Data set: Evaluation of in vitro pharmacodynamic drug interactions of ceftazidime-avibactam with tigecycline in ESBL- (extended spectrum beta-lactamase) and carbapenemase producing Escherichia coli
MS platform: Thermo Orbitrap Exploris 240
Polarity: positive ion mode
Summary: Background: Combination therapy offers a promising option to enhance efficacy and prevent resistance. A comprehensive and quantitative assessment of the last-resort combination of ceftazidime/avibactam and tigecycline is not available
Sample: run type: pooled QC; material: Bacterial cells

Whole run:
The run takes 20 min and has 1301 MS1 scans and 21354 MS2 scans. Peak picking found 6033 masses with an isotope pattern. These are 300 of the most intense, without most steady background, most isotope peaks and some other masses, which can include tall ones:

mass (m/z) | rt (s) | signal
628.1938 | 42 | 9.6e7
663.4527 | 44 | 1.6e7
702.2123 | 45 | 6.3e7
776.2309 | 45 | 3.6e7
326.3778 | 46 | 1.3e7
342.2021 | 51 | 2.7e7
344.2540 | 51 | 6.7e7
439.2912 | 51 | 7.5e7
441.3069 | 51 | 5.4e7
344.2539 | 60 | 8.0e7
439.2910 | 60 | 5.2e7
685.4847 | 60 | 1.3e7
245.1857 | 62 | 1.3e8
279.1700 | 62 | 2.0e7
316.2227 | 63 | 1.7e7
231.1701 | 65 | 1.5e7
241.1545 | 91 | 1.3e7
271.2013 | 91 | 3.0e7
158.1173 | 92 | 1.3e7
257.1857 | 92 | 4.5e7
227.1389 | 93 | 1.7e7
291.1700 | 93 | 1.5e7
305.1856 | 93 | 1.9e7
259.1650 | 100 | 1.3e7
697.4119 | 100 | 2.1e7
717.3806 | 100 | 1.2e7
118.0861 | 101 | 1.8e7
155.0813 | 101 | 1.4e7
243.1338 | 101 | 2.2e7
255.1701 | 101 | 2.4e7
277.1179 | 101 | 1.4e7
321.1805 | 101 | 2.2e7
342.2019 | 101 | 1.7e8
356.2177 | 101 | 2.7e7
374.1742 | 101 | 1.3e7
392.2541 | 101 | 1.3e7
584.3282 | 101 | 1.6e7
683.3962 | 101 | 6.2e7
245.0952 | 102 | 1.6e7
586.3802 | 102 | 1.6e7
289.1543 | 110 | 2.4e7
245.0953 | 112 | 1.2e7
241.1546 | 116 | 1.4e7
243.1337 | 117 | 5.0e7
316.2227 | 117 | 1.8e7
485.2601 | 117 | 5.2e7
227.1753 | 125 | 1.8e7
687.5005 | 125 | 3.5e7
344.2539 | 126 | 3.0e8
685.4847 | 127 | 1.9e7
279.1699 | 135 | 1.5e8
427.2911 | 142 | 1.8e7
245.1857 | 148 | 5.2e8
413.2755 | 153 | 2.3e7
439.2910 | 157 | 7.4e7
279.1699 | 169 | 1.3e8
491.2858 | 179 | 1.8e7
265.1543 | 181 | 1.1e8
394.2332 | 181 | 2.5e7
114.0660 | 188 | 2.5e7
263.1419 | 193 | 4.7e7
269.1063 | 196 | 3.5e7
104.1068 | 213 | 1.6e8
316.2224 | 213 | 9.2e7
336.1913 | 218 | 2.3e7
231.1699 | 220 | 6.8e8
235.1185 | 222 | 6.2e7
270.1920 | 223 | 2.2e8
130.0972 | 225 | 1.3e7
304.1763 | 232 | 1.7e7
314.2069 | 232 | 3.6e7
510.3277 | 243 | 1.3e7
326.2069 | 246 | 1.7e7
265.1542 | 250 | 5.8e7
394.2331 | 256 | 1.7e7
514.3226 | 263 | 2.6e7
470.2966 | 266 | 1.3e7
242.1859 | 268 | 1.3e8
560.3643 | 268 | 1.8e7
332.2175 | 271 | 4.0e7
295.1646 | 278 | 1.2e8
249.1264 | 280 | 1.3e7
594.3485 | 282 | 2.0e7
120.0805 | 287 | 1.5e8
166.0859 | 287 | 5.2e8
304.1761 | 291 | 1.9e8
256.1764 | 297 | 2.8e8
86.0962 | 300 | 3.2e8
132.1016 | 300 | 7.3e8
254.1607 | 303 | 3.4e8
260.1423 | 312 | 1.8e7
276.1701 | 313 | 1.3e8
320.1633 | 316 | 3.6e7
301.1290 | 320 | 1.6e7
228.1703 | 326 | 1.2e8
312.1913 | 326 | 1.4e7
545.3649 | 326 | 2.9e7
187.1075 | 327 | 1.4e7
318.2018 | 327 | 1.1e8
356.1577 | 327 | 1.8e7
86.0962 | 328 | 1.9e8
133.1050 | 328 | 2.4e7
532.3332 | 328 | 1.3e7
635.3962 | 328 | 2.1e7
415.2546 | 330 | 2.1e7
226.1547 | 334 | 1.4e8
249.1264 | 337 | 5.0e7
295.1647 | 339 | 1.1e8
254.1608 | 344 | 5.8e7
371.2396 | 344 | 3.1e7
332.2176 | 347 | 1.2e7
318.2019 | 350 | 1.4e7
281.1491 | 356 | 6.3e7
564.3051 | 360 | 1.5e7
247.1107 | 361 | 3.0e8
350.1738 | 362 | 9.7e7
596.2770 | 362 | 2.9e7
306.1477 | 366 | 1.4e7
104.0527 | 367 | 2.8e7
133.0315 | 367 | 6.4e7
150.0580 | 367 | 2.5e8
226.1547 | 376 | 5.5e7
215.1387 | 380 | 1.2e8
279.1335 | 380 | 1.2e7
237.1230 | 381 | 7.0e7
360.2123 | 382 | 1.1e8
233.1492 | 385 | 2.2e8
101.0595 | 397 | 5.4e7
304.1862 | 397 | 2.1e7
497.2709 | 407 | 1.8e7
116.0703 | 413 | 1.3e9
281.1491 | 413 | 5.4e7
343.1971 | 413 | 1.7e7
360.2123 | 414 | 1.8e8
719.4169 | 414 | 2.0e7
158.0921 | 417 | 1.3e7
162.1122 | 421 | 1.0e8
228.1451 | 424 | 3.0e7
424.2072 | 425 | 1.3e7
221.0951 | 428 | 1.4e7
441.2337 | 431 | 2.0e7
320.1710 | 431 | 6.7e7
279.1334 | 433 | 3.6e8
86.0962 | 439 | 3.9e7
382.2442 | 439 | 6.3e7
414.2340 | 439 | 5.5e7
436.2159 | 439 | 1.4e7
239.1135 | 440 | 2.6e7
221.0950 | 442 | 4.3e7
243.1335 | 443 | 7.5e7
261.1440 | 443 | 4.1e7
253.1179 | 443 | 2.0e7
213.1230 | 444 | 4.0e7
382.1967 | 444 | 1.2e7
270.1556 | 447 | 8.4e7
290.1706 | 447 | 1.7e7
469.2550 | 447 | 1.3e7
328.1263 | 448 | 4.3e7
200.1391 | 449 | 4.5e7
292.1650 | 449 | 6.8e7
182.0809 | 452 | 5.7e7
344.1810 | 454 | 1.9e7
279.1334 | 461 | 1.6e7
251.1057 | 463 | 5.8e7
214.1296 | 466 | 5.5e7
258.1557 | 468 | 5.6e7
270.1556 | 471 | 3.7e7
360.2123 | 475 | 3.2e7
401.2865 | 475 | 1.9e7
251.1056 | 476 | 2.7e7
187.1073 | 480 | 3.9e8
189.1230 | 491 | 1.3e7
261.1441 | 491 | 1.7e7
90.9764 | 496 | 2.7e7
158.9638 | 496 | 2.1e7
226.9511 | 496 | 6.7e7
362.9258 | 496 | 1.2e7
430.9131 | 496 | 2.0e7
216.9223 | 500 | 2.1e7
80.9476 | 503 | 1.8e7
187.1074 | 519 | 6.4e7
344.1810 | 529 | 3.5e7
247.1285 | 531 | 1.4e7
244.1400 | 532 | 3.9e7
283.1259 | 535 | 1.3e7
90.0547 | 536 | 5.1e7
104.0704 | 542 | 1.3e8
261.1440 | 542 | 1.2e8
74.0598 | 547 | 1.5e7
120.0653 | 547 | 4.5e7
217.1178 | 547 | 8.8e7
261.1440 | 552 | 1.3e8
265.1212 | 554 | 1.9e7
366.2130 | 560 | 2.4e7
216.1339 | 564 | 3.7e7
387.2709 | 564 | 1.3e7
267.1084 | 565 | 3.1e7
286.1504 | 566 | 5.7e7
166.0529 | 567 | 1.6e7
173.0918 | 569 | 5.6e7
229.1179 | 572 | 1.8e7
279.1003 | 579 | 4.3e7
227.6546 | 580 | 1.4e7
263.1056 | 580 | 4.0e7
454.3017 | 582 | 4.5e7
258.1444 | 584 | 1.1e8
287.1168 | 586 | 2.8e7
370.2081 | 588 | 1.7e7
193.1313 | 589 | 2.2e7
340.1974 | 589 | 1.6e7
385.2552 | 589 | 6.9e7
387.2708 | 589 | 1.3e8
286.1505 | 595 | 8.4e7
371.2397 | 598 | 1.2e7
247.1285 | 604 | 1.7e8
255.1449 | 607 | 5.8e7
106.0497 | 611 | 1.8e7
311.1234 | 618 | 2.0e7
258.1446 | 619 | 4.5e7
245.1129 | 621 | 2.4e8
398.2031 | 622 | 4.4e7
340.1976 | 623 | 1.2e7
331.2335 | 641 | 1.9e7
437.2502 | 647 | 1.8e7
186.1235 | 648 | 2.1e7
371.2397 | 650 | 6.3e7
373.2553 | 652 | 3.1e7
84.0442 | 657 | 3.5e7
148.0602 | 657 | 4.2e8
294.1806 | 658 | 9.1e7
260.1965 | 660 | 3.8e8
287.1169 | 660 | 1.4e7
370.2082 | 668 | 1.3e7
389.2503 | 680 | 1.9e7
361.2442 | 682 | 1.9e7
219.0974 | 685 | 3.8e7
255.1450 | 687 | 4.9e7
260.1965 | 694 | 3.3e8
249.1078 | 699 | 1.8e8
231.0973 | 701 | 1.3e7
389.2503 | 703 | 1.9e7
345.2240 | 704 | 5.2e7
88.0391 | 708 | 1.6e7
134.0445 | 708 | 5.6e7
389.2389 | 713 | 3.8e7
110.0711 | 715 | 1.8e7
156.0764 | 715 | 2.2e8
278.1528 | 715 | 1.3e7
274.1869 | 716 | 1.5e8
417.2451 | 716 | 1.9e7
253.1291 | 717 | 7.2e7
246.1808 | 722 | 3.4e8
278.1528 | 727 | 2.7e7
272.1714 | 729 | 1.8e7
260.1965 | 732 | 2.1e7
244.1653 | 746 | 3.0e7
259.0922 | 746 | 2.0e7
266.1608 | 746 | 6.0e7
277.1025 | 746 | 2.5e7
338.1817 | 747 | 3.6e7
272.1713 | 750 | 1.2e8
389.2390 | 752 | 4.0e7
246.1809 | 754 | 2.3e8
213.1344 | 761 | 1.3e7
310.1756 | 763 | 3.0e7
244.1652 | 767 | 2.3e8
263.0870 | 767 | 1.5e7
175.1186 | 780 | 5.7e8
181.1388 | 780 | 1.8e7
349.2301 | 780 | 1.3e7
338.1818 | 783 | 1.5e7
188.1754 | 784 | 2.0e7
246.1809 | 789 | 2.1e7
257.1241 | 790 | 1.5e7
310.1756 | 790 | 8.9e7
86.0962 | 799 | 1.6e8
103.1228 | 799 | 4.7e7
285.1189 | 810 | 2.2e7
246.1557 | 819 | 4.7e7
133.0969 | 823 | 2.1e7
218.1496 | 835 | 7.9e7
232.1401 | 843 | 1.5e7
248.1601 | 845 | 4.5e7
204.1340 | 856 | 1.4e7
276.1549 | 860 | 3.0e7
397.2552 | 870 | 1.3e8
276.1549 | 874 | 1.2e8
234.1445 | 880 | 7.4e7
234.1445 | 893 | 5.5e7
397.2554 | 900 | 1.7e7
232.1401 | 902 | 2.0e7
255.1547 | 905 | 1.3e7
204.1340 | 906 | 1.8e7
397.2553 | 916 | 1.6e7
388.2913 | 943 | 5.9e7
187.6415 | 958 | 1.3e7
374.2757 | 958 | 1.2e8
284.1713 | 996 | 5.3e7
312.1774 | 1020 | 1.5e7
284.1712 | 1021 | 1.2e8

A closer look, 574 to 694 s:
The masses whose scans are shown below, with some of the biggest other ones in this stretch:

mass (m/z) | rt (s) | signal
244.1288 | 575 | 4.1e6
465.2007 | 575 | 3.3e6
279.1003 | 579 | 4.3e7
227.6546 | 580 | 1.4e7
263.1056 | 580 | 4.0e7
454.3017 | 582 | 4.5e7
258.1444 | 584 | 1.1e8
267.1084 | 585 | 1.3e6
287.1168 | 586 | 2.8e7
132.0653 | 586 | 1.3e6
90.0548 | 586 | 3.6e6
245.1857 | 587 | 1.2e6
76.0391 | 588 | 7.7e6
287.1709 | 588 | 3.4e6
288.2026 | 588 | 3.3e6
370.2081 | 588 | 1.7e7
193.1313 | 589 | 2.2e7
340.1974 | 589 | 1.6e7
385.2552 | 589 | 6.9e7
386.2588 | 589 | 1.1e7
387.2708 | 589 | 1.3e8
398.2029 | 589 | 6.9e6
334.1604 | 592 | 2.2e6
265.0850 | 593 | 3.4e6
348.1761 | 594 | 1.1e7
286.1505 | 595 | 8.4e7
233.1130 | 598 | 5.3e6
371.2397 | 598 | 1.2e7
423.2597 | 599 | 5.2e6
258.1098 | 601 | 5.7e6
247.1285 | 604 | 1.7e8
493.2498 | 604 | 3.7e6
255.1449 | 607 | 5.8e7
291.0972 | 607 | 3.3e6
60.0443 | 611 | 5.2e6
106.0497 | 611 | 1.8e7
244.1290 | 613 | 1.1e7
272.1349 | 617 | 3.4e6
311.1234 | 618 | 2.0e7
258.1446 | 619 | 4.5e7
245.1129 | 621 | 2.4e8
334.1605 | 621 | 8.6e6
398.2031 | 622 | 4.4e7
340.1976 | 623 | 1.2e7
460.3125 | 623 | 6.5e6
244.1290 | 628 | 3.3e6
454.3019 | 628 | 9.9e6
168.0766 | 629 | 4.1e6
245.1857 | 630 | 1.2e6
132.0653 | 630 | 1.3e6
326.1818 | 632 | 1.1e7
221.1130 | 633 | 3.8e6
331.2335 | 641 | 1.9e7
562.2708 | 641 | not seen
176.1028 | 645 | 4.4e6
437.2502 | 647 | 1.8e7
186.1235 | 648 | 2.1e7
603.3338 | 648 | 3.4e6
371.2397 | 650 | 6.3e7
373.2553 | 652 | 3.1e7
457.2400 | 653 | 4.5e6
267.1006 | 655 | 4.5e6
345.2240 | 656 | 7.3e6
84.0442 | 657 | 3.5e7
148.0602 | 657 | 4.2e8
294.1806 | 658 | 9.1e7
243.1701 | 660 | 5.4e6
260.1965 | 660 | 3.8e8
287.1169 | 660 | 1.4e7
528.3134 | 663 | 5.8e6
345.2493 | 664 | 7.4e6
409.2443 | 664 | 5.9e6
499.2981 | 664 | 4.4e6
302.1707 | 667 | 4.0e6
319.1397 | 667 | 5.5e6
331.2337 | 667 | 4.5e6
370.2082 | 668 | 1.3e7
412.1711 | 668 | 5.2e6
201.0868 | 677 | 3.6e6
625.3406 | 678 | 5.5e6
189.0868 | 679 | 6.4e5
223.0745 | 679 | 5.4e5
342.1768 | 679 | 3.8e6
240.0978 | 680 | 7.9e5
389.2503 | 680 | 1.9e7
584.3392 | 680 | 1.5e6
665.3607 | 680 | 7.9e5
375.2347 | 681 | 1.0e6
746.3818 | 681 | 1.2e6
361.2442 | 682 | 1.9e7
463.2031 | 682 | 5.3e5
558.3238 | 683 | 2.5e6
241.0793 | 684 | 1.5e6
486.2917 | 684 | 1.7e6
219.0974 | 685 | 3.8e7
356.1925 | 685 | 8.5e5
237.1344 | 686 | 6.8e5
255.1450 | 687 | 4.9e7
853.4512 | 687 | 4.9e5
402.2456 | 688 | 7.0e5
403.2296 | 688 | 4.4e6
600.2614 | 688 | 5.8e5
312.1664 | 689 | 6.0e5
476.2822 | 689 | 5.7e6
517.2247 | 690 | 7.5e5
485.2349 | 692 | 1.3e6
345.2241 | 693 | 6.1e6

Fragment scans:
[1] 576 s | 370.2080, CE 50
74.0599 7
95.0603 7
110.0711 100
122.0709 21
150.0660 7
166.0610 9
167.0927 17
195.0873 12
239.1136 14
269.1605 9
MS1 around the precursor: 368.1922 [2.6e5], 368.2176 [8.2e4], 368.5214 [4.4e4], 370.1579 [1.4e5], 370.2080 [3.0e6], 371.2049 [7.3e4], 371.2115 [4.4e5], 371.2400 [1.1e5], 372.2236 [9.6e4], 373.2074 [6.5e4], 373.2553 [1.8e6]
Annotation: Tentatively CCC(C)C(NC(=O)C(Cc1cnc[nH]1)NC(=O)C(N)C(C)O)C(=O)O or a related isomer (C16H27N5O5, [M+H]+). Likely class: Polypeptides.
Peak assignments: 74.0599 = C3H8NO+; 95.0603 = C5H7N2+; 110.0711 = C5H8N3+; 122.0709 = C6H8N3+; 150.0660 = C7H8N3O+; 166.0610 = C7H8N3O2+; 167.0927 = C7H11N4O+; 195.0873 = C8H11N4O2+; 239.1136 = C10H15N4O3+; 269.1605 = C12H21N4O3+

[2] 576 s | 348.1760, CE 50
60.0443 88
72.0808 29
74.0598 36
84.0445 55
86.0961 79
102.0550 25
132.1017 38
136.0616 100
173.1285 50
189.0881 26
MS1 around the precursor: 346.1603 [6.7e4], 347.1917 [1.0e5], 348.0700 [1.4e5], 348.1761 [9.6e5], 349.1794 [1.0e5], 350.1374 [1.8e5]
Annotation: Likely formula C14H25N3O7 ([M+H]+, ion C14H26N3O7+).
Peak assignments: 60.0443 = C2H6NO+; 72.0808 = C4H10N+; 74.0598 = C3H8NO+; 84.0445 = C4H6NO+; 86.0961 = C5H12N+; 102.0550 = C4H8NO2+; 132.1017 = C6H14NO2+; 173.1285 = C8H17N2O2+

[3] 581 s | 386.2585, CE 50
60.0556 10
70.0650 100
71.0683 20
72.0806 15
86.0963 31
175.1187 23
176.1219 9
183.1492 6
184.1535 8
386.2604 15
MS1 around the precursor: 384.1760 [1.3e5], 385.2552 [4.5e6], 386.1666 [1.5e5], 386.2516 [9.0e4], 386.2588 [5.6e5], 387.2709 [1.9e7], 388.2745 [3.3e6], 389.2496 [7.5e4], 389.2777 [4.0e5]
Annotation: Likely formula C17H32N6O4 ([M+H]+, ion C17H33N6O4+). Likely class: Polypeptides. The selected precursor is its M+1 isotope peak.

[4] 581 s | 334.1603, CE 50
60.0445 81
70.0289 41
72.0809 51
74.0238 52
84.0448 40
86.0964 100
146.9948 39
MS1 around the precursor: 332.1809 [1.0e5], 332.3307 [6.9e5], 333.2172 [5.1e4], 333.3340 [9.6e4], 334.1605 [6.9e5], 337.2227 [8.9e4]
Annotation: Tentatively Leu-Ser-Asp, CC(C)CC(N)C(=O)NC(CO)C(=O)NC(CC(=O)O)C(=O)O or a related isomer (C13H23N3O7, [M+H]+). Likely class: Polypeptides.
Peak assignments: 60.0445 = C2H6NO+; 70.0289 = C3H4NO+; 72.0809 = C4H10N+; 74.0238 = C2H4NO2+; 84.0448 = C4H6NO+; 86.0964 = C5H12N+

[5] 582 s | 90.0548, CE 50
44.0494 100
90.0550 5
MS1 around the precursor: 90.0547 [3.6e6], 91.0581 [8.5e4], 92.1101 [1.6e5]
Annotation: [M+H]+ of C3H7NO2; best candidate, uncertain: Alanine, CC(N)C(=O)O. Likely class: Carboxylic acids and derivatives.
Chance of each structure for C3H7NO2 [M+H]+: 51% Alanine, CC(N)C(=O)O; 13% Sarcosine, CNCC(=O)O; 36% none of these
Peak assignments: 44.0494 = C2H6N+ (CH2O2 lost); 90.0550 = precursor

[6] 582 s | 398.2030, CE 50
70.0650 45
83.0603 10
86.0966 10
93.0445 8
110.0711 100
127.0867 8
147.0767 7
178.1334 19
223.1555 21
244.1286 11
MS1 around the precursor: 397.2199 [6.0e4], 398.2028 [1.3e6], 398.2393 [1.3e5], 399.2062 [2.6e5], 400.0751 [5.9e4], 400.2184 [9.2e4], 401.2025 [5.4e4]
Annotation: Tentatively CC(C)CC(NC(=O)C(N)Cc1cnc[nH]1)C(=O)NC(CCC(=O)O)C(=O)O or a related isomer (C17H27N5O6, [M+H]+). Likely class: Polypeptides.
Peak assignments: 70.0650 = C4H8N+; 83.0603 = C4H7N2+; 86.0966 = C5H12N+; 93.0445 = C5H5N2+; 110.0711 = C5H8N3+; 127.0867 = C6H11N2O+; 147.0767 = C5H11N2O3+; 178.1334 = C10H16N3+; 223.1555 = C11H19N4O+; 244.1286 = C10H18N3O4+

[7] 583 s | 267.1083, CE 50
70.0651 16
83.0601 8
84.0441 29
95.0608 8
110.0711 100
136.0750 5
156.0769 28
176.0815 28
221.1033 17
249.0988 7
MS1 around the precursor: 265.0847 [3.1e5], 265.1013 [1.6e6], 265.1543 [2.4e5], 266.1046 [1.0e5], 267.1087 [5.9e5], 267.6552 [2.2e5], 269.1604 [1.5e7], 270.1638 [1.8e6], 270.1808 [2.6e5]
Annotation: Tentatively O=C1CCC(C(=O)NC(Cc2cnc[nH]2)C(=O)O)N1 or a related isomer (C11H14N4O4, [M+H]+). Likely class: Carboxylic acids and derivatives.
Chance of each structure for C11H14N4O4 [M+H]+: 37% O=C1CCC(C(=O)NC(Cc2cnc[nH]2)C(=O)O)N1; 63% none of these
Peak assignments: 70.0651 = C4H8N+; 83.0601 = C4H7N2+; 84.0441 = C4H6NO+; 95.0608 = C5H7N2+; 110.0711 = C5H8N3+; 136.0750 = C8H10NO+; 156.0769 = C6H10N3O2+; 176.0815 = C9H10N3O+ (C2H5NO3 lost); 221.1033 = C10H13N4O2+ (CH2O2 lost); 249.0988 = C11H13N4O3+ (H2O lost)

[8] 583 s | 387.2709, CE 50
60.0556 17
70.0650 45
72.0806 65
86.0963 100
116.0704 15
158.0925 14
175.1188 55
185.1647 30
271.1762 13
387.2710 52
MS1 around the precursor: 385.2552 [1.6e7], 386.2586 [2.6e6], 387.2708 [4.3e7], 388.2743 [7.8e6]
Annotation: Tentatively VIR, CCC(C)C(NC(=O)C(N)C(C)C)C(=O)NC(CCCN=C(N)N)C(=O)O or a related isomer (C17H34N6O4, [M+H]+). Likely class: Polypeptides.
Chance of each structure for C17H34N6O4 [M+H]+: 18% VIR, CCC(C)C(NC(=O)C(N)C(C)C)C(=O)NC(CCCN=C(N)N)C(=O)O; 10% valylleucylarginine, CC(C)CC(NC(=O)C(N)C(C)C)C(=O)NC(CCCN=C(N)N)C(=O)O; 72% none of these
Peak assignments: 70.0650 = C4H8N+; 72.0806 = C4H10N+; 86.0963 = C5H12N+; 116.0704 = C5H10NO2+; 158.0925 = C6H12N3O2+; 175.1188 = C6H15N4O2+; 185.1647 = C10H21N2O+; 271.1762 = C12H23N4O3+; 387.2710 = precursor

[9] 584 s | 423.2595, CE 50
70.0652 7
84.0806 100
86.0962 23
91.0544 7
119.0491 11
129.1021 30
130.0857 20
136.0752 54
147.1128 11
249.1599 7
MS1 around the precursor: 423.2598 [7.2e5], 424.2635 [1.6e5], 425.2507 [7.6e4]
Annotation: Likely formula C21H34N4O5 ([M+H]+, ion C21H35N4O5+). Likely class: Polypeptides.
Chance of each structure for C21H34N4O5 [M+H]+: 18% tyrosylleucyllysine, CC(C)CC(NC(=O)C(N)Cc1ccc(O)cc1)C(=O)NC(CCCCN)C(=O)O; 4% tyrosylisoleucyllysine, CCC(C)C(NC(=O)C(N)Cc1ccc(O)cc1)C(=O)NC(CCCCN)C(=O)O; 78% none of these
Peak assignments: 70.0652 = C4H8N+; 84.0806 = C5H10N+; 86.0962 = C5H12N+; 91.0544 = C7H7+; 119.0491 = C8H7O+; 129.1021 = C6H13N2O+; 130.0857 = C6H12NO2+; 136.0752 = C8H10NO+; 147.1128 = C6H15N2O2+; 249.1599 = C14H21N2O2+

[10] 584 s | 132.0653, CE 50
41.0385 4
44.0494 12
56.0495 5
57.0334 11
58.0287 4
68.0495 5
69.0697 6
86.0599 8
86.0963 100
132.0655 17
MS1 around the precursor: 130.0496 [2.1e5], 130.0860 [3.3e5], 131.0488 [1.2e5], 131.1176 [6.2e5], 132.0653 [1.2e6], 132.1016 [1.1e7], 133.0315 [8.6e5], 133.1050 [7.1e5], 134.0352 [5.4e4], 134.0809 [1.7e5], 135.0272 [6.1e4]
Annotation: The ion is C5H10NO3+. Much of the strong signal is not assigned to this ion. The spectrum may be mixed.

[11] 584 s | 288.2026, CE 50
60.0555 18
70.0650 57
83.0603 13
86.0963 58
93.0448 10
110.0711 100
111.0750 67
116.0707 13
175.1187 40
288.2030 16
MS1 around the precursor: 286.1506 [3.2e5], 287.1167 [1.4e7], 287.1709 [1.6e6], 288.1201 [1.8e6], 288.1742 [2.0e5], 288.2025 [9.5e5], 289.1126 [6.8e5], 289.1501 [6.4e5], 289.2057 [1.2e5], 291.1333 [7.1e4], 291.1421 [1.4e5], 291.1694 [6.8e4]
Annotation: Tentatively isoleucylarginine, CCC(C)C(N)C(=O)NC(CCCN=C(N)N)C(=O)O or a related isomer (C12H25N5O3, [M+H]+). Likely class: Carboxylic acids and derivatives. The spectrum may be mixed.
Peak assignments: 70.0650 = C4H8N+; 83.0603 = C4H7N2+; 86.0963 = C5H12N+; 93.0448 = C5H5N2+; 110.0711 = C5H8N3+; 116.0707 = C5H10NO2+; 175.1187 = C6H15N4O2+; 288.2030 = precursor

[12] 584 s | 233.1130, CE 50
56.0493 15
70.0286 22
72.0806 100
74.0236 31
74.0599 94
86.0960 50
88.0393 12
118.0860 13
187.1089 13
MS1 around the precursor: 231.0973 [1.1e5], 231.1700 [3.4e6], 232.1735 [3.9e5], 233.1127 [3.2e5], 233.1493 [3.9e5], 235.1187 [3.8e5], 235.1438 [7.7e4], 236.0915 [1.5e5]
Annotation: Tentatively Aspartyl-Valine, CC(C)C(NC(=O)C(N)CC(=O)O)C(=O)O or a related isomer (C9H16N2O5, [M+H]+). The spectrum may be mixed.
Chance of each structure for C9H16N2O5 [M+H]+: 13% CC(C)C(NC(=O)CC(N)C(=O)O)C(=O)O; 13% Aspartyl-Valine, CC(C)C(NC(=O)C(N)CC(=O)O)C(=O)O; 74% none of these
Peak assignments: 56.0493 = C3H6N+; 70.0286 = C3H4NO+; 72.0806 = C4H10N+; 74.0236 = C2H4NO2+; 74.0599 = C3H8NO+; 86.0960 = C5H12N+; 88.0393 = C3H6NO2+; 118.0860 = C5H12NO2+

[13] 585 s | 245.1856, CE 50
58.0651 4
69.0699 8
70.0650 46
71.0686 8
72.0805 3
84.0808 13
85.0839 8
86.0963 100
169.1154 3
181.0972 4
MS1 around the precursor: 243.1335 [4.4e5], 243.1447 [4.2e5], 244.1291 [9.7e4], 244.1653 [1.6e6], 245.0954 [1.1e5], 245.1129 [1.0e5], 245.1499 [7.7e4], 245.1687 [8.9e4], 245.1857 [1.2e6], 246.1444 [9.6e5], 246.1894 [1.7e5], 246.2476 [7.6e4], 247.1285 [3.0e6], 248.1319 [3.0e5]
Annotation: Tentatively H-Leu-Ile-OH, CCC(C)C(NC(=O)C(N)CC(C)C)C(=O)O or a related isomer (C12H24N2O3, [M+H]+).
Peak assignments: 58.0651 = C3H8N+; 69.0699 = C5H9+; 70.0650 = C4H8N+; 84.0808 = C5H10N+; 86.0963 = C5H12N+

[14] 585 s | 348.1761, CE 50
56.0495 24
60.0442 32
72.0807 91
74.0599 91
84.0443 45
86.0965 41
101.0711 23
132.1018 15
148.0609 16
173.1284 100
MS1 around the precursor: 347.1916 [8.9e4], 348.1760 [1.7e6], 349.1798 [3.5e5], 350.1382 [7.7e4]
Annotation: Tentatively Thr-Val-Glu, CC(C)C(NC(=O)C(N)C(C)O)C(=O)NC(CCC(=O)O)C(=O)O or a related isomer (C14H25N3O7, [M+H]+).
Chance of each structure for C14H25N3O7 [M+H]+: 43% Thr-Val-Glu, CC(C)C(NC(=O)C(N)C(C)O)C(=O)NC(CCC(=O)O)C(=O)O; 57% none of these
Peak assignments: 56.0495 = C3H6N+; 60.0442 = C2H6NO+; 72.0807 = C4H10N+; 74.0599 = C3H8NO+; 84.0443 = C4H6NO+; 86.0965 = C5H12N+; 101.0711 = C4H9N2O+; 132.1018 = C6H14NO2+; 148.0609 = C5H10NO4+; 173.1284 = C8H17N2O2+

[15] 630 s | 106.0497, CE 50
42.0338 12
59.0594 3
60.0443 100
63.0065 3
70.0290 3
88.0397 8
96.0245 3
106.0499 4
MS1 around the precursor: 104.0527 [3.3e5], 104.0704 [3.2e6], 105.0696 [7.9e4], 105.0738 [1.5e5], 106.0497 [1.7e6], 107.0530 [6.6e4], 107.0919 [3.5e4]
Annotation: Likely SERINE, NC(CO)C(=O)O (C3H7NO3, [M+H]+).
Chance of each structure for C3H7NO3 [M+H]+: 72% SERINE, NC(CO)C(=O)O; 28% none of these
Peak assignments: 42.0338 = C2H4N+ (CH2O2 + H2O lost); 60.0443 = C2H6NO+ (CH2O2 lost); 88.0397 = C3H6NO2+ (H2O lost); 106.0499 = precursor

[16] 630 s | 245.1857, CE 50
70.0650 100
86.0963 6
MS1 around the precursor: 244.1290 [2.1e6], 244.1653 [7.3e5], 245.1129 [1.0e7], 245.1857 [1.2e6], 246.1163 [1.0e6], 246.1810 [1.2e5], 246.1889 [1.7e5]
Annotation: Likely formula C12H24N2O3 ([M+H]+, ion C12H25N2O3+). Likely class: Carboxylic acids and derivatives. The spectrum may be mixed.
Chance of each structure for C12H24N2O3 [M+H]+: 13% Leucylleucine, CC(C)CC(N)C(=O)NC(CC(C)C)C(=O)O; 4% Isoleucylisoleucine, CCC(C)C(N)C(=O)NC(C(=O)O)C(C)CC; 4% H-Leu-Ile-OH, CCC(C)C(NC(=O)C(N)CC(C)C)C(=O)O; 79% none of these
Peak assignments: 70.0650 = C4H8N+; 86.0963 = C5H12N+

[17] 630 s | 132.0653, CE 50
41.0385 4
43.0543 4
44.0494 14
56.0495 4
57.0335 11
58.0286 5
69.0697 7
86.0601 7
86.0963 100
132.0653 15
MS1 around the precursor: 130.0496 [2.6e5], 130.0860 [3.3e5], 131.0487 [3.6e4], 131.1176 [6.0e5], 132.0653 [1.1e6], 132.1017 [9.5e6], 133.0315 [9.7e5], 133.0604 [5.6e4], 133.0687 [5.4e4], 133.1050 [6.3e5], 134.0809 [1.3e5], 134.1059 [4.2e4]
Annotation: The ion is C5H10NO3+. Much of the strong signal is not assigned to this ion. The spectrum may be mixed.

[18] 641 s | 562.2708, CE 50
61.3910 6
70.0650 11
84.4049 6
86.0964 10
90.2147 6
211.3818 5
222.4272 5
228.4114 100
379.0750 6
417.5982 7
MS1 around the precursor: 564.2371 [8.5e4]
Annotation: The ion is C23H40N5O11+. A better scan would help confirm this. Much of the strong signal is not assigned to this ion.

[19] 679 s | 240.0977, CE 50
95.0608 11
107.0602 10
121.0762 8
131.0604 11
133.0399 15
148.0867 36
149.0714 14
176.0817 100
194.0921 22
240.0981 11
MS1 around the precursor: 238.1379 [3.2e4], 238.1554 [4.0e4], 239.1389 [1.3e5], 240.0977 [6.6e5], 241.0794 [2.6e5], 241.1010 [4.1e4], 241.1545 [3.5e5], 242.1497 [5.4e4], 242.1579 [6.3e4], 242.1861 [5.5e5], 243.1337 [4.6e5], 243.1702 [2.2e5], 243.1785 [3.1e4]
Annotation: Likely formula C10H13N3O4 ([M+H]+, ion C10H14N3O4+). Likely class: Carboxylic acids and derivatives.
Peak assignments: 95.0608 = C5H7N2+; 107.0602 = C6H7N2+; 121.0762 = C7H9N2+; 131.0604 = C8H7N2+; 133.0399 = C7H5N2O+; 148.0867 = C8H10N3+ (C2H4O4 lost); 149.0714 = C8H9N2O+ (C2H5NO3 lost); 176.0817 = C9H10N3O+ (CH2O2 + H2O lost); 194.0921 = C9H12N3O2+ (CH2O2 lost); 240.0981 = precursor

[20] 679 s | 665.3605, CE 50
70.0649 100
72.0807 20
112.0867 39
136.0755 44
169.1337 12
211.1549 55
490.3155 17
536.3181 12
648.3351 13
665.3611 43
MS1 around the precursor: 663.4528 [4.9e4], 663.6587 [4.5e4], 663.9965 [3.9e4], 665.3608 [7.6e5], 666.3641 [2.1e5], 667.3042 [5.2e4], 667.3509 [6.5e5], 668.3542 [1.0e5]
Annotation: Likely formula C30H48N8O9 ([M+H]+, ion C30H49N8O9+).
Chance of each structure for C30H48N8O9 [M+H]+: 19% CC(C)C(NC(=O)C(N)CCCNC(=N)N)C(=O)NC(Cc1ccc(O)cc1)C(=O)NC(C(=O)NC(CCC(=O)O)C(=O)O)C(C)C (in silico); 81% none of these
Peak assignments: 70.0649 = C4H8N+; 72.0807 = C4H10N+; 112.0867 = C5H10N3+; 136.0755 = C8H10NO+; 169.1337 = C9H17N2O+; 211.1549 = C10H19N4O+; 536.3181 = C25H42N7O6+; 648.3351 = C30H46N7O9+ (NH3 lost); 665.3611 = precursor

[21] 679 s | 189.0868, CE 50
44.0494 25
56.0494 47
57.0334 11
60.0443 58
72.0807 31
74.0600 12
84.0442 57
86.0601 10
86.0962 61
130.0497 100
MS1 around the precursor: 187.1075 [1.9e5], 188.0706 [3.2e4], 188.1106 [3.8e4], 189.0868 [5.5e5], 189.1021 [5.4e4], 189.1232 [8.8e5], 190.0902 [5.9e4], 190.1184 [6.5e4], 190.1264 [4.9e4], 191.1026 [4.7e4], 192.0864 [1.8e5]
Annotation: The ion is C7H13N2O4+.
Chance of each structure for C7H12N2O4 [M+H]+: 29% Aceglutamide, CC(=O)NC(CCC(N)=O)C(=O)O; 11% 5-acetamido-2-amino-5-oxopentanoic acid, CC(=O)NC(=O)CCC(N)C(=O)O; 3% 2-(methyliminomethylamino)pentanedioic acid, CN=CNC(CCC(=O)O)C(=O)O; 57% none of these
Peak assignments: 44.0494 = C2H6N+; 56.0494 = C3H6N+; 57.0334 = C3H5O+; 60.0443 = C2H6NO+; 72.0807 = C4H10N+; 74.0600 = C3H8NO+; 84.0442 = C4H6NO+; 86.0601 = C4H8NO+; 86.0962 = C5H12N+; 130.0497 = C5H8NO3+ (C2H5NO lost)

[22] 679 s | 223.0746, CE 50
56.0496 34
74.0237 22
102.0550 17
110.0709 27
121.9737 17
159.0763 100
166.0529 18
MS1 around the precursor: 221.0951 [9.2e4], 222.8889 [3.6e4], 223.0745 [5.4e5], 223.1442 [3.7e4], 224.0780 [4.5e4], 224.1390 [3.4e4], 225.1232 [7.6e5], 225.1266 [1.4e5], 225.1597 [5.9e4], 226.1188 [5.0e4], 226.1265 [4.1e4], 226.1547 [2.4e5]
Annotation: Likely formula C7H14N2O4S ([M+H]+, ion C7H15N2O4S+). Likely class: Carboxylic acids and derivatives.
Peak assignments: 56.0496 = C3H6N+; 74.0237 = C2H4NO2+; 102.0550 = C4H8NO2+; 159.0763 = C6H11N2O3+ (CH4OS lost); 166.0529 = C5H12NO3S+ (C2H3NO lost)

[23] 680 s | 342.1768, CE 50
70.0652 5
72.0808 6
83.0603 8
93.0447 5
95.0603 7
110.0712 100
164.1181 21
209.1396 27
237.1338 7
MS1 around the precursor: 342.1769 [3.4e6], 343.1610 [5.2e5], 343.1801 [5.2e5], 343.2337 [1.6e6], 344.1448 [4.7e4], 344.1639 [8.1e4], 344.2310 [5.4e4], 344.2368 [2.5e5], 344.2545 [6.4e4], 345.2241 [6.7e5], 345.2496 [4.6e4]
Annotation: Likely formula C14H23N5O5 ([M+H]+, ion C14H24N5O5+). Likely class: Polypeptides.
Chance of each structure for C14H23N5O5 [M+H]+: 48% CC(C)C(NC(=O)C(N)Cc1cnc[nH]1)C(=O)NC(CO)C(=O)O; 52% none of these
Peak assignments: 70.0652 = C4H8N+; 72.0808 = C4H10N+; 83.0603 = C4H7N2+; 93.0447 = C5H5N2+; 95.0603 = C5H7N2+; 110.0712 = C5H8N3+; 164.1181 = C9H14N3+; 209.1396 = C10H17N4O+; 237.1338 = C11H17N4O2+

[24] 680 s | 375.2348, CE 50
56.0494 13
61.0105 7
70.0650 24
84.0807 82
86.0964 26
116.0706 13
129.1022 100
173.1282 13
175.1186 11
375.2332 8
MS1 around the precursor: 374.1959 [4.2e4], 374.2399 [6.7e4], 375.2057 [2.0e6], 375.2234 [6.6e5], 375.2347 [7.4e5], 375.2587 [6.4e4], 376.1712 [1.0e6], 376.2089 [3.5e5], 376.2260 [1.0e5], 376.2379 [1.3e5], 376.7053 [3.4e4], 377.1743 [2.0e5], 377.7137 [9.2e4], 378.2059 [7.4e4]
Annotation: Likely formula C15H30N6O5 ([M+H]+, ion C15H31N6O5+). Likely class: Polypeptides.
Peak assignments: 56.0494 = C3H6N+; 70.0650 = C4H8N+; 84.0807 = C5H10N+; 86.0964 = C5H12N+; 116.0706 = C5H10NO2+; 129.1022 = C6H13N2O+; 173.1282 = C8H17N2O2+; 175.1186 = C6H15N4O2+; 375.2332 = precursor

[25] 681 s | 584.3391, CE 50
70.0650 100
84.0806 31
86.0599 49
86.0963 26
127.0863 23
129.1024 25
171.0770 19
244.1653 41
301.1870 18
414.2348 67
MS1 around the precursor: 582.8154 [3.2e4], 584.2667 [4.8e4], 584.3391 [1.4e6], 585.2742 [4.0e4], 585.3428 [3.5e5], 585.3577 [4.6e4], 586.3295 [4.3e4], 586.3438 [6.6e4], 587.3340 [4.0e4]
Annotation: Likely formula C26H45N7O8 ([M+H]+, ion C26H46N7O8+).
Peak assignments: 70.0650 = C4H8N+; 84.0806 = C5H10N+; 86.0599 = C4H8NO+; 86.0963 = C5H12N+; 127.0863 = C6H11N2O+; 129.1024 = C6H13N2O+; 171.0770 = C7H11N2O3+; 244.1653 = C11H22N3O3+; 301.1870 = C13H25N4O4+; 414.2348 = C18H32N5O6+

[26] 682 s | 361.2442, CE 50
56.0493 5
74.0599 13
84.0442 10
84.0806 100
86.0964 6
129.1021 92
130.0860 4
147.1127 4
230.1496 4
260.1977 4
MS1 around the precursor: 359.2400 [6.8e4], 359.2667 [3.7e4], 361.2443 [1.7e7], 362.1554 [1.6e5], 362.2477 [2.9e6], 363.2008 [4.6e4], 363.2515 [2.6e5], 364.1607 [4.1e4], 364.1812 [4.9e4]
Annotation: Likely formula C16H32N4O5 ([M+H]+, ion C16H33N4O5+).
Chance of each structure for C16H32N4O5 [M+H]+: 27% Thr-Lys-Leu, CC(C)CC(NC(=O)C(CCCCN)NC(=O)C(N)C(C)O)C(=O)O; 5% Thr-Lys-Ile, CCC(C)C(NC(=O)C(CCCCN)NC(=O)C(N)C(C)O)C(=O)O; 68% none of these
Peak assignments: 56.0493 = C3H6N+; 74.0599 = C3H8NO+; 84.0442 = C4H6NO+; 84.0806 = C5H10N+; 86.0964 = C5H12N+; 129.1021 = C6H13N2O+

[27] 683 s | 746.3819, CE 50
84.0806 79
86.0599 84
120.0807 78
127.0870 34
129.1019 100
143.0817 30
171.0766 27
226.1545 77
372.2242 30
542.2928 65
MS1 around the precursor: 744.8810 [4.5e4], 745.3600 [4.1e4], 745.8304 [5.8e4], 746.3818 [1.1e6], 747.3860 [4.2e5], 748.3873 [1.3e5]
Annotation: Likely formula C34H51N9O10 ([M+H]+, ion C34H52N9O10+). Likely class: Carboxylic acids and derivatives.
Chance of each structure for C34H51N9O10 [M+H]+: 15% CC(NC(=O)CNC(=O)C(CCCCN)NC(=O)C1CCCN1C(=O)CNC(=O)C1CC(O)CN1C(=O)C(Cc1ccccc1)NC(=O)CN)C(=O)O (in silico); 85% none of these
Peak assignments: 84.0806 = C5H10N+; 86.0599 = C4H8NO+; 120.0807 = C8H10N+; 127.0870 = C6H11N2O+; 129.1019 = C6H13N2O+; 143.0817 = C6H11N2O2+; 171.0766 = C7H11N2O3+; 226.1545 = C11H20N3O2+; 542.2928 = C23H40N7O8+

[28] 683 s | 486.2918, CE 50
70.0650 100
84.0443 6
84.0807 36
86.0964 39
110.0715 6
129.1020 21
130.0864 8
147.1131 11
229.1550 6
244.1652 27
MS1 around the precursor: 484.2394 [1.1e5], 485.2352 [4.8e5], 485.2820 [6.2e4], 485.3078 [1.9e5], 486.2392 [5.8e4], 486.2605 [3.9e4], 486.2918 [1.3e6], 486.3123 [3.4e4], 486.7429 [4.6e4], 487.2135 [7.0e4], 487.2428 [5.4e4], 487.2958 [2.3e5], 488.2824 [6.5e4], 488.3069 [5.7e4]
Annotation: Likely formula C22H39N5O7 ([M+H]+, ion C22H40N5O7+). Likely class: Polypeptides.
Peak assignments: 70.0650 = C4H8N+; 84.0443 = C4H6NO+; 84.0807 = C5H10N+; 86.0964 = C5H12N+; 110.0715 = C5H8N3+; 129.1020 = C6H13N2O+; 130.0864 = C6H12NO2+; 147.1131 = C6H15N2O2+; 229.1550 = C11H21N2O3+; 244.1652 = C11H22N3O3+

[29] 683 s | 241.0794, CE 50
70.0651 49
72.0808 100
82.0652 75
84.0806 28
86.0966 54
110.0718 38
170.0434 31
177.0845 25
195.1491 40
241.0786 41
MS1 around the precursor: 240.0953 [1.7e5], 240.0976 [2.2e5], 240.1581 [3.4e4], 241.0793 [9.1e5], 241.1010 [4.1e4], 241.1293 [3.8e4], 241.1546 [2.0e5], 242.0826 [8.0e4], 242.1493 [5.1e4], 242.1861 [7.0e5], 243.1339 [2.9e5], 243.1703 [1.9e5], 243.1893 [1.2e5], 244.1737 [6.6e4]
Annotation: The ion is C8H14N2NaO5+. Likely class: Carboxylic acids and derivatives.
Chance of each structure for C8H14N2O5 [M+Na]+: 24% Alanine glutamate, CC(N)C(=O)NC(CCC(=O)O)C(=O)O; 76% none of these
Peak assignments: 70.0651 = C4H8N+; 72.0808 = C4H10N+; 82.0652 = C5H8N+; 84.0806 = C5H10N+; 86.0966 = C5H12N+; 241.0786 = precursor

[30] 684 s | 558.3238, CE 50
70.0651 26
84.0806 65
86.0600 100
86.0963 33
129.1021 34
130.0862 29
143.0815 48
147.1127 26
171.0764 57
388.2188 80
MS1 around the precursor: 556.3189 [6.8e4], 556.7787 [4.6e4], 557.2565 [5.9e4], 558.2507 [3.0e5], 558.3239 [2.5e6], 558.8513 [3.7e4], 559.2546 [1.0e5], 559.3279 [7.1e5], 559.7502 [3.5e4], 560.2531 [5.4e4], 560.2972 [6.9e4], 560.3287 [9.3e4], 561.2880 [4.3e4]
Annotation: Likely formula C24H43N7O8 ([M+H]+, ion C24H44N7O8+).
Peak assignments: 70.0651 = C4H8N+; 84.0806 = C5H10N+; 86.0600 = C4H8NO+; 86.0963 = C5H12N+; 129.1021 = C6H13N2O+; 130.0862 = C6H12NO2+; 143.0815 = C6H11N2O2+; 147.1127 = C6H15N2O2+; 171.0764 = C7H11N2O3+; 388.2188 = C16H30N5O6+

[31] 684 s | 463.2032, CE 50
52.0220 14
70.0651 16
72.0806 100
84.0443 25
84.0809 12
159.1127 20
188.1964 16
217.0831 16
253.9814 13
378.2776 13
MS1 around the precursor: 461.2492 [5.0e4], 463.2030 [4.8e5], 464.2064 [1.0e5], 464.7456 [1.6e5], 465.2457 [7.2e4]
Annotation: Likely formula C18H30N4O10 ([M+H]+, ion C18H31N4O10+).
Peak assignments: 70.0651 = C4H8N+; 72.0806 = C4H10N+; 84.0443 = C4H6NO+; 84.0809 = C5H10N+; 159.1127 = C7H15N2O2+

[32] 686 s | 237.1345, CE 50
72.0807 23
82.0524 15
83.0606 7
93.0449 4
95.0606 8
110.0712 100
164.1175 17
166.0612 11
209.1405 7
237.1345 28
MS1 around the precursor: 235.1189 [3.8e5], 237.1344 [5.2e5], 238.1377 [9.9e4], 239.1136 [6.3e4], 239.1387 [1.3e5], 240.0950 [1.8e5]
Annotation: The ion is C11H17N4O2+.
Peak assignments: 72.0807 = C4H10N+; 83.0606 = C4H7N2+; 93.0449 = C5H5N2+; 95.0606 = C5H7N2+; 110.0712 = C5H8N3+; 164.1175 = C9H14N3+ (C2H3NO2 lost); 166.0612 = C7H8N3O2+ (C4H9N lost); 237.1345 = precursor

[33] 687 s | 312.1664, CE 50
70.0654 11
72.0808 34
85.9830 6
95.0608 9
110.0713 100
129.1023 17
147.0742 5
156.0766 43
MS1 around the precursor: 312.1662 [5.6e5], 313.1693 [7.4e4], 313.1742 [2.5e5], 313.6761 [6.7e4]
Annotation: Likely formula C13H21N5O4 ([M+H]+, ion C13H22N5O4+).
Chance of each structure for C13H21N5O4 [M+H]+: 46% CC(C)C(NC(=O)CN)C(=O)NC(Cc1cnc[nH]1)C(=O)O; 54% none of these
Peak assignments: 70.0654 = C4H8N+; 72.0808 = C4H10N+; 95.0608 = C5H7N2+; 110.0713 = C5H8N3+; 129.1023 = C6H13N2O+; 156.0766 = C6H10N3O2+

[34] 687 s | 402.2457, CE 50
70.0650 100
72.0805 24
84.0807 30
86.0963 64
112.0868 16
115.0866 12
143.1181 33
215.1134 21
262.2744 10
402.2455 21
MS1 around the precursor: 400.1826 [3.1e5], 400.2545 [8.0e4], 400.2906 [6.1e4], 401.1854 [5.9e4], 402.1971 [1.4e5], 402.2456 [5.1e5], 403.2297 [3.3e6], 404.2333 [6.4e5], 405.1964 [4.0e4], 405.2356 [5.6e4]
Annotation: Likely formula C16H31N7O5 ([M+H]+, ion C16H32N7O5+). Likely class: Polypeptides.
Peak assignments: 70.0650 = C4H8N+; 72.0805 = C4H10N+; 84.0807 = C5H10N+; 86.0963 = C5H12N+; 112.0868 = C5H10N3+; 115.0866 = C5H11N2O+; 143.1181 = C7H15N2O+; 215.1134 = C8H15N4O3+; 402.2455 = precursor

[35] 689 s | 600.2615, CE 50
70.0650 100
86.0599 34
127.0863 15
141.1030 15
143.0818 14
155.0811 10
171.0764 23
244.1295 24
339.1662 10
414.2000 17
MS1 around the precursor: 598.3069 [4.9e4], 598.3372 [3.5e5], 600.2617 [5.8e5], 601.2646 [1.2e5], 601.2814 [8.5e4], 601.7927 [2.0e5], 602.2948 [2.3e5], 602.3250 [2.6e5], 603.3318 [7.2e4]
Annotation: Likely formula C24H37N7O11 ([M+H]+, ion C24H38N7O11+). Likely class: Polypeptides.
Peak assignments: 70.0650 = C4H8N+; 86.0599 = C4H8NO+; 127.0863 = C6H11N2O+; 141.1030 = C7H13N2O+; 143.0818 = C6H11N2O2+; 155.0811 = C7H11N2O2+; 171.0764 = C7H11N2O3+; 339.1662 = C15H23N4O5+

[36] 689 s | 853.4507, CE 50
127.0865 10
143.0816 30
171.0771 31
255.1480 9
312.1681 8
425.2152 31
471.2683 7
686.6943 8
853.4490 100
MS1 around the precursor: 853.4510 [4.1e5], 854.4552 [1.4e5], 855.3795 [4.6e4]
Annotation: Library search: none. Formula: undetermined. Low-mass fragments fit 143.0816 C6H11N2O2+, 127.0865 C6H11N2O+.

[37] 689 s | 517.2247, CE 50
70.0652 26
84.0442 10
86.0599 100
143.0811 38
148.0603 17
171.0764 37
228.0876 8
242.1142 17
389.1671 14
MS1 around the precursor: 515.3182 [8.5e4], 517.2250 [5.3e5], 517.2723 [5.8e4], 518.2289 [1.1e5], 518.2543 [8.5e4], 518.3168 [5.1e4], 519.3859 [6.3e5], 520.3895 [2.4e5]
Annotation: Likely formula C20H32N6O10 ([M+H]+, ion C20H33N6O10+).
Peak assignments: 70.0652 = C4H8N+; 84.0442 = C4H6NO+; 86.0599 = C4H8NO+; 143.0811 = C6H11N2O2+; 148.0603 = C5H10NO4+; 171.0764 = C7H11N2O3+; 228.0876 = C11H10N5O+; 389.1671 = C15H25N4O8+

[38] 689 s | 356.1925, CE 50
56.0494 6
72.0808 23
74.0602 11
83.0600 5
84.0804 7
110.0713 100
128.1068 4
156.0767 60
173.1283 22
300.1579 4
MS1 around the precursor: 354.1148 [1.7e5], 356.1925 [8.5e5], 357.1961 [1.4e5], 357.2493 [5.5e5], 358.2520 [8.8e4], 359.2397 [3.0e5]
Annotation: Likely formula C15H25N5O5 ([M+H]+, ion C15H26N5O5+). Likely class: Polypeptides.
Chance of each structure for C15H25N5O5 [M+H]+: 47% CC(C)C(NC(=O)C(N)C(C)O)C(=O)NC(Cc1cnc[nH]1)C(=O)O; 53% none of these
Peak assignments: 56.0494 = C3H6N+; 72.0808 = C4H10N+; 74.0602 = C3H8NO+; 83.0600 = C4H7N2+; 84.0804 = C5H10N+; 110.0713 = C5H8N3+; 128.1068 = C7H14NO+; 156.0767 = C6H10N3O2+; 173.1283 = C8H17N2O2+

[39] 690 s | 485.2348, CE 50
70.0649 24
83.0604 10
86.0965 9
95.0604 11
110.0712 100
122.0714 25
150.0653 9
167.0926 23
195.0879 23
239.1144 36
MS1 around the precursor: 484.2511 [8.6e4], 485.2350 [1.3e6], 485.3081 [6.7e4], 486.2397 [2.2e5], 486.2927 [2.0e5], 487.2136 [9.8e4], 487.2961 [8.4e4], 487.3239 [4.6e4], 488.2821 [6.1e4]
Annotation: The ion is C20H33N6O8+.
Peak assignments: 70.0649 = C4H8N+; 83.0604 = C4H7N2+; 86.0965 = C5H12N+; 95.0604 = C5H7N2+; 110.0712 = C5H8N3+; 122.0714 = C6H8N3+; 150.0653 = C7H8N3O+; 167.0926 = C7H11N4O+; 195.0879 = C8H11N4O2+; 239.1144 = C10H15N4O3+

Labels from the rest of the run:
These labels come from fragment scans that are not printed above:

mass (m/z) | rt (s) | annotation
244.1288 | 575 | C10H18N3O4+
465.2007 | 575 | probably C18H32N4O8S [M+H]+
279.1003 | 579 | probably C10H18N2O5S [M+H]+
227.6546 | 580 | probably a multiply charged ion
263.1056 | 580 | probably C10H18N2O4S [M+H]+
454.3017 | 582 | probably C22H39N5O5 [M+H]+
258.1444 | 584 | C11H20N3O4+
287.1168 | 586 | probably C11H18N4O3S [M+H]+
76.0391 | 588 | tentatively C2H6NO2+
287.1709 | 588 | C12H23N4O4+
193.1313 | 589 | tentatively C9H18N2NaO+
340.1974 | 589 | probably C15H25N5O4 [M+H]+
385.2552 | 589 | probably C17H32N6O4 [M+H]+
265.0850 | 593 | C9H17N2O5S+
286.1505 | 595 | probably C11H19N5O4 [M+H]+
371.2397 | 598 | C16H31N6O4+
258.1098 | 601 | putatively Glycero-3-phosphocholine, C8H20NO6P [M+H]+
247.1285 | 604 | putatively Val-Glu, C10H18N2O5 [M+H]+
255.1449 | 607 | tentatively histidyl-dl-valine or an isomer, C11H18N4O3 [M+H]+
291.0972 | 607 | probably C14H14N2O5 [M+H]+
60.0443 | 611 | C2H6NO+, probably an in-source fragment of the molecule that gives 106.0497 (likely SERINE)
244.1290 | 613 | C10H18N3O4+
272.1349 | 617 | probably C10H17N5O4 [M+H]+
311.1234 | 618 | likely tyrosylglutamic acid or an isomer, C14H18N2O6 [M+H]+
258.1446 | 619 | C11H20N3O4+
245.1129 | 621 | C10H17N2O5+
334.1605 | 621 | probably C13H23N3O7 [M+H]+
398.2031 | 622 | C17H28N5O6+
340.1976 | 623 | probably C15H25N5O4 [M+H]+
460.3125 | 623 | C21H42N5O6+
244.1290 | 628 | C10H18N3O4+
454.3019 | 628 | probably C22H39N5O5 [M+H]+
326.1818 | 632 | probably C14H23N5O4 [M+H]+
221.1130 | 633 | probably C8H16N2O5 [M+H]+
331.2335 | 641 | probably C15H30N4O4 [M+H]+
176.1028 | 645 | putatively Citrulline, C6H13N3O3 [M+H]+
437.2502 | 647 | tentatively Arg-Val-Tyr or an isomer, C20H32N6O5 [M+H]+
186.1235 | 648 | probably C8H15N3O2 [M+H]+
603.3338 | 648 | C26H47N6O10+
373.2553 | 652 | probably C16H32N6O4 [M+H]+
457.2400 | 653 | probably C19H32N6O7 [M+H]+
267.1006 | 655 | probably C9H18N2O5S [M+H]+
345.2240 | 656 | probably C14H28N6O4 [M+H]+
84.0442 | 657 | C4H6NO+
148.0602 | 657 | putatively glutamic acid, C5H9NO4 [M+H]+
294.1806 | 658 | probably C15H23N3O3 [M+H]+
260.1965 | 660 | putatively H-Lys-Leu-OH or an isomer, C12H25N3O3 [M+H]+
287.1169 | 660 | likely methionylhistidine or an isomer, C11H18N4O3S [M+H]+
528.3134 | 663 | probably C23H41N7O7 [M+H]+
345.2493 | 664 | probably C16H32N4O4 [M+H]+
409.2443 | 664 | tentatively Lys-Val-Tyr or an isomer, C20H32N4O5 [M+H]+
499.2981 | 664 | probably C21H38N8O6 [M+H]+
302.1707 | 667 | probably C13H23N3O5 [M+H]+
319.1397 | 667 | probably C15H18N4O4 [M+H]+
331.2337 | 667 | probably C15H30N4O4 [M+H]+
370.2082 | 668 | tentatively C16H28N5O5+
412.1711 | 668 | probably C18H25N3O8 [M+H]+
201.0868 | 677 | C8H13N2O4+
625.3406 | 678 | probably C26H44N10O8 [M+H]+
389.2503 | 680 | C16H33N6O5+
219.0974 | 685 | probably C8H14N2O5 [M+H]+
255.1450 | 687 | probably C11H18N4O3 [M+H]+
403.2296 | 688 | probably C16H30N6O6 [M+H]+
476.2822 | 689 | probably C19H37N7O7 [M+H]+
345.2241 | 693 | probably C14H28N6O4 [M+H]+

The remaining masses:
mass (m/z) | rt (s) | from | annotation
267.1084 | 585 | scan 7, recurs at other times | tentatively O=C1CCC(C(=O)NC(Cc2cnc[nH]2)C(=O)O)N1 or an isomer, C11H14N4O4 [M+H]+ (perhaps background, or a peak's tail)
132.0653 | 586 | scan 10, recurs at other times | probably C5H10NO3+ (the spectrum may be mixed) (perhaps background, or a peak's tail)
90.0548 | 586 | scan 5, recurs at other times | tentatively Alanine, C3H7NO2 [M+H]+ (perhaps background, or a peak's tail)
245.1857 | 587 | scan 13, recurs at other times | tentatively H-Leu-Ile-OH or an isomer, C12H24N2O3 [M+H]+ (perhaps background, or a peak's tail)
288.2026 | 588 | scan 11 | tentatively isoleucylarginine or an isomer, C12H25N5O3 [M+H]+ (the spectrum may be mixed)
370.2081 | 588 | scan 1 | tentatively CCC(C)C(NC(=O)C(Cc1cnc[nH]1)NC(=O)C(N)C(C)O)C(=O)O or an isomer, C16H27N5O5 [M+H]+
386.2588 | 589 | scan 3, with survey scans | probably an isotope peak of 385.2552
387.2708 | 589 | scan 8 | tentatively VIR or an isomer, C17H34N6O4 [M+H]+
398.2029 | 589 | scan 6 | tentatively CC(C)CC(NC(=O)C(N)Cc1cnc[nH]1)C(=O)NC(CCC(=O)O)C(=O)O or an isomer, C17H27N5O6 [M+H]+
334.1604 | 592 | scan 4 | tentatively Leu-Ser-Asp or an isomer, C13H23N3O7 [M+H]+
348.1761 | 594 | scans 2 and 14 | tentatively Thr-Val-Glu or an isomer, C14H25N3O7 [M+H]+
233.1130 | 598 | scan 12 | tentatively Aspartyl-Valine or an isomer, C9H16N2O5 [M+H]+ (the spectrum may be mixed)
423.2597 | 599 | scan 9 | probably C21H34N4O5 [M+H]+
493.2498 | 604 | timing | probably [2M+H]+ of the molecule that gives 247.1285 (putatively Val-Glu)
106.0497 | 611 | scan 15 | likely SERINE, C3H7NO3 [M+H]+
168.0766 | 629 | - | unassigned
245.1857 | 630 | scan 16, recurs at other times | probably C12H24N2O3 [M+H]+ (the spectrum may be mixed) (perhaps background, or a peak's tail)
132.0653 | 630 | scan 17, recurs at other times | probably C5H10NO3+ (the spectrum may be mixed) (perhaps background, or a peak's tail)
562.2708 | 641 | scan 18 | probably C23H40N5O11+ (the spectrum may be mixed) (not in the survey scan, so doubtful)
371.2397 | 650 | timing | probably [2M+H]+ of the molecule that gives 186.1235 (C8H15N3O2)
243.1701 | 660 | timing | probably [M+H-NH3]+ of the molecule that gives 260.1965 (putatively H-Lys-Leu-OH or an isomer)
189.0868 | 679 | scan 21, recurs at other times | C7H13N2O4+ (perhaps background, or a peak's tail)
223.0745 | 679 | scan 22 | probably C7H14N2O4S [M+H]+
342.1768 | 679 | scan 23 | probably C14H23N5O5 [M+H]+
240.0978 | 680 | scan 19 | probably C10H13N3O4 [M+H]+
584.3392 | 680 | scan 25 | probably C26H45N7O8 [M+H]+
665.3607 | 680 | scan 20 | probably C30H48N8O9 [M+H]+
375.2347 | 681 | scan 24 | probably C15H30N6O5 [M+H]+
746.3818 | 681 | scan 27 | probably C34H51N9O10 [M+H]+
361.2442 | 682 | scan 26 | probably C16H32N4O5 [M+H]+
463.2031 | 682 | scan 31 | probably C18H30N4O10 [M+H]+
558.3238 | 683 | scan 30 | probably C24H43N7O8 [M+H]+
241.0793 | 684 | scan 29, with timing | probably [M+Na]+ of the molecule that gives 219.0974 (C8H14N2O5)
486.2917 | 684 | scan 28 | probably C22H39N5O7 [M+H]+
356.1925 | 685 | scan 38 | probably C15H25N5O5 [M+H]+
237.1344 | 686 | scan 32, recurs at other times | C11H17N4O2+ (perhaps background, or a peak's tail)
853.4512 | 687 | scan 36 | unassigned
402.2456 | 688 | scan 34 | probably C16H31N7O5 [M+H]+
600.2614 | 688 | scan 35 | probably C24H37N7O11 [M+H]+
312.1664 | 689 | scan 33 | probably C13H21N5O4 [M+H]+
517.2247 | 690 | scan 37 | probably C20H32N6O10 [M+H]+
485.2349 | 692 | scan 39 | C20H33N6O8+

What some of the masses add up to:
- At 604 s, 2 masses probably come from one molecule, putatively Val-Glu (C10H18N2O5): 247.1285 [M+H]+ and 493.2498 [2M+H]+.
- At 611 s, 2 masses probably come from one molecule, likely SERINE (C3H7NO3): 106.0497 [M+H]+ and 60.0443 fragment.
- At 648 s, 2 masses probably come from one molecule, C8H15N3O2: 186.1235 [M+H]+ and 371.2397 [2M+H]+.
- At 660 s, 2 masses probably come from one molecule, putatively H-Lys-Leu-OH or an isomer (C12H25N3O3): 260.1965 [M+H]+ and 243.1701 [M+H-NH3]+.
- At 685 s, 2 masses probably come from one molecule, C8H14N2O5: 219.0974 [M+H]+ and 241.0793 [M+Na]+.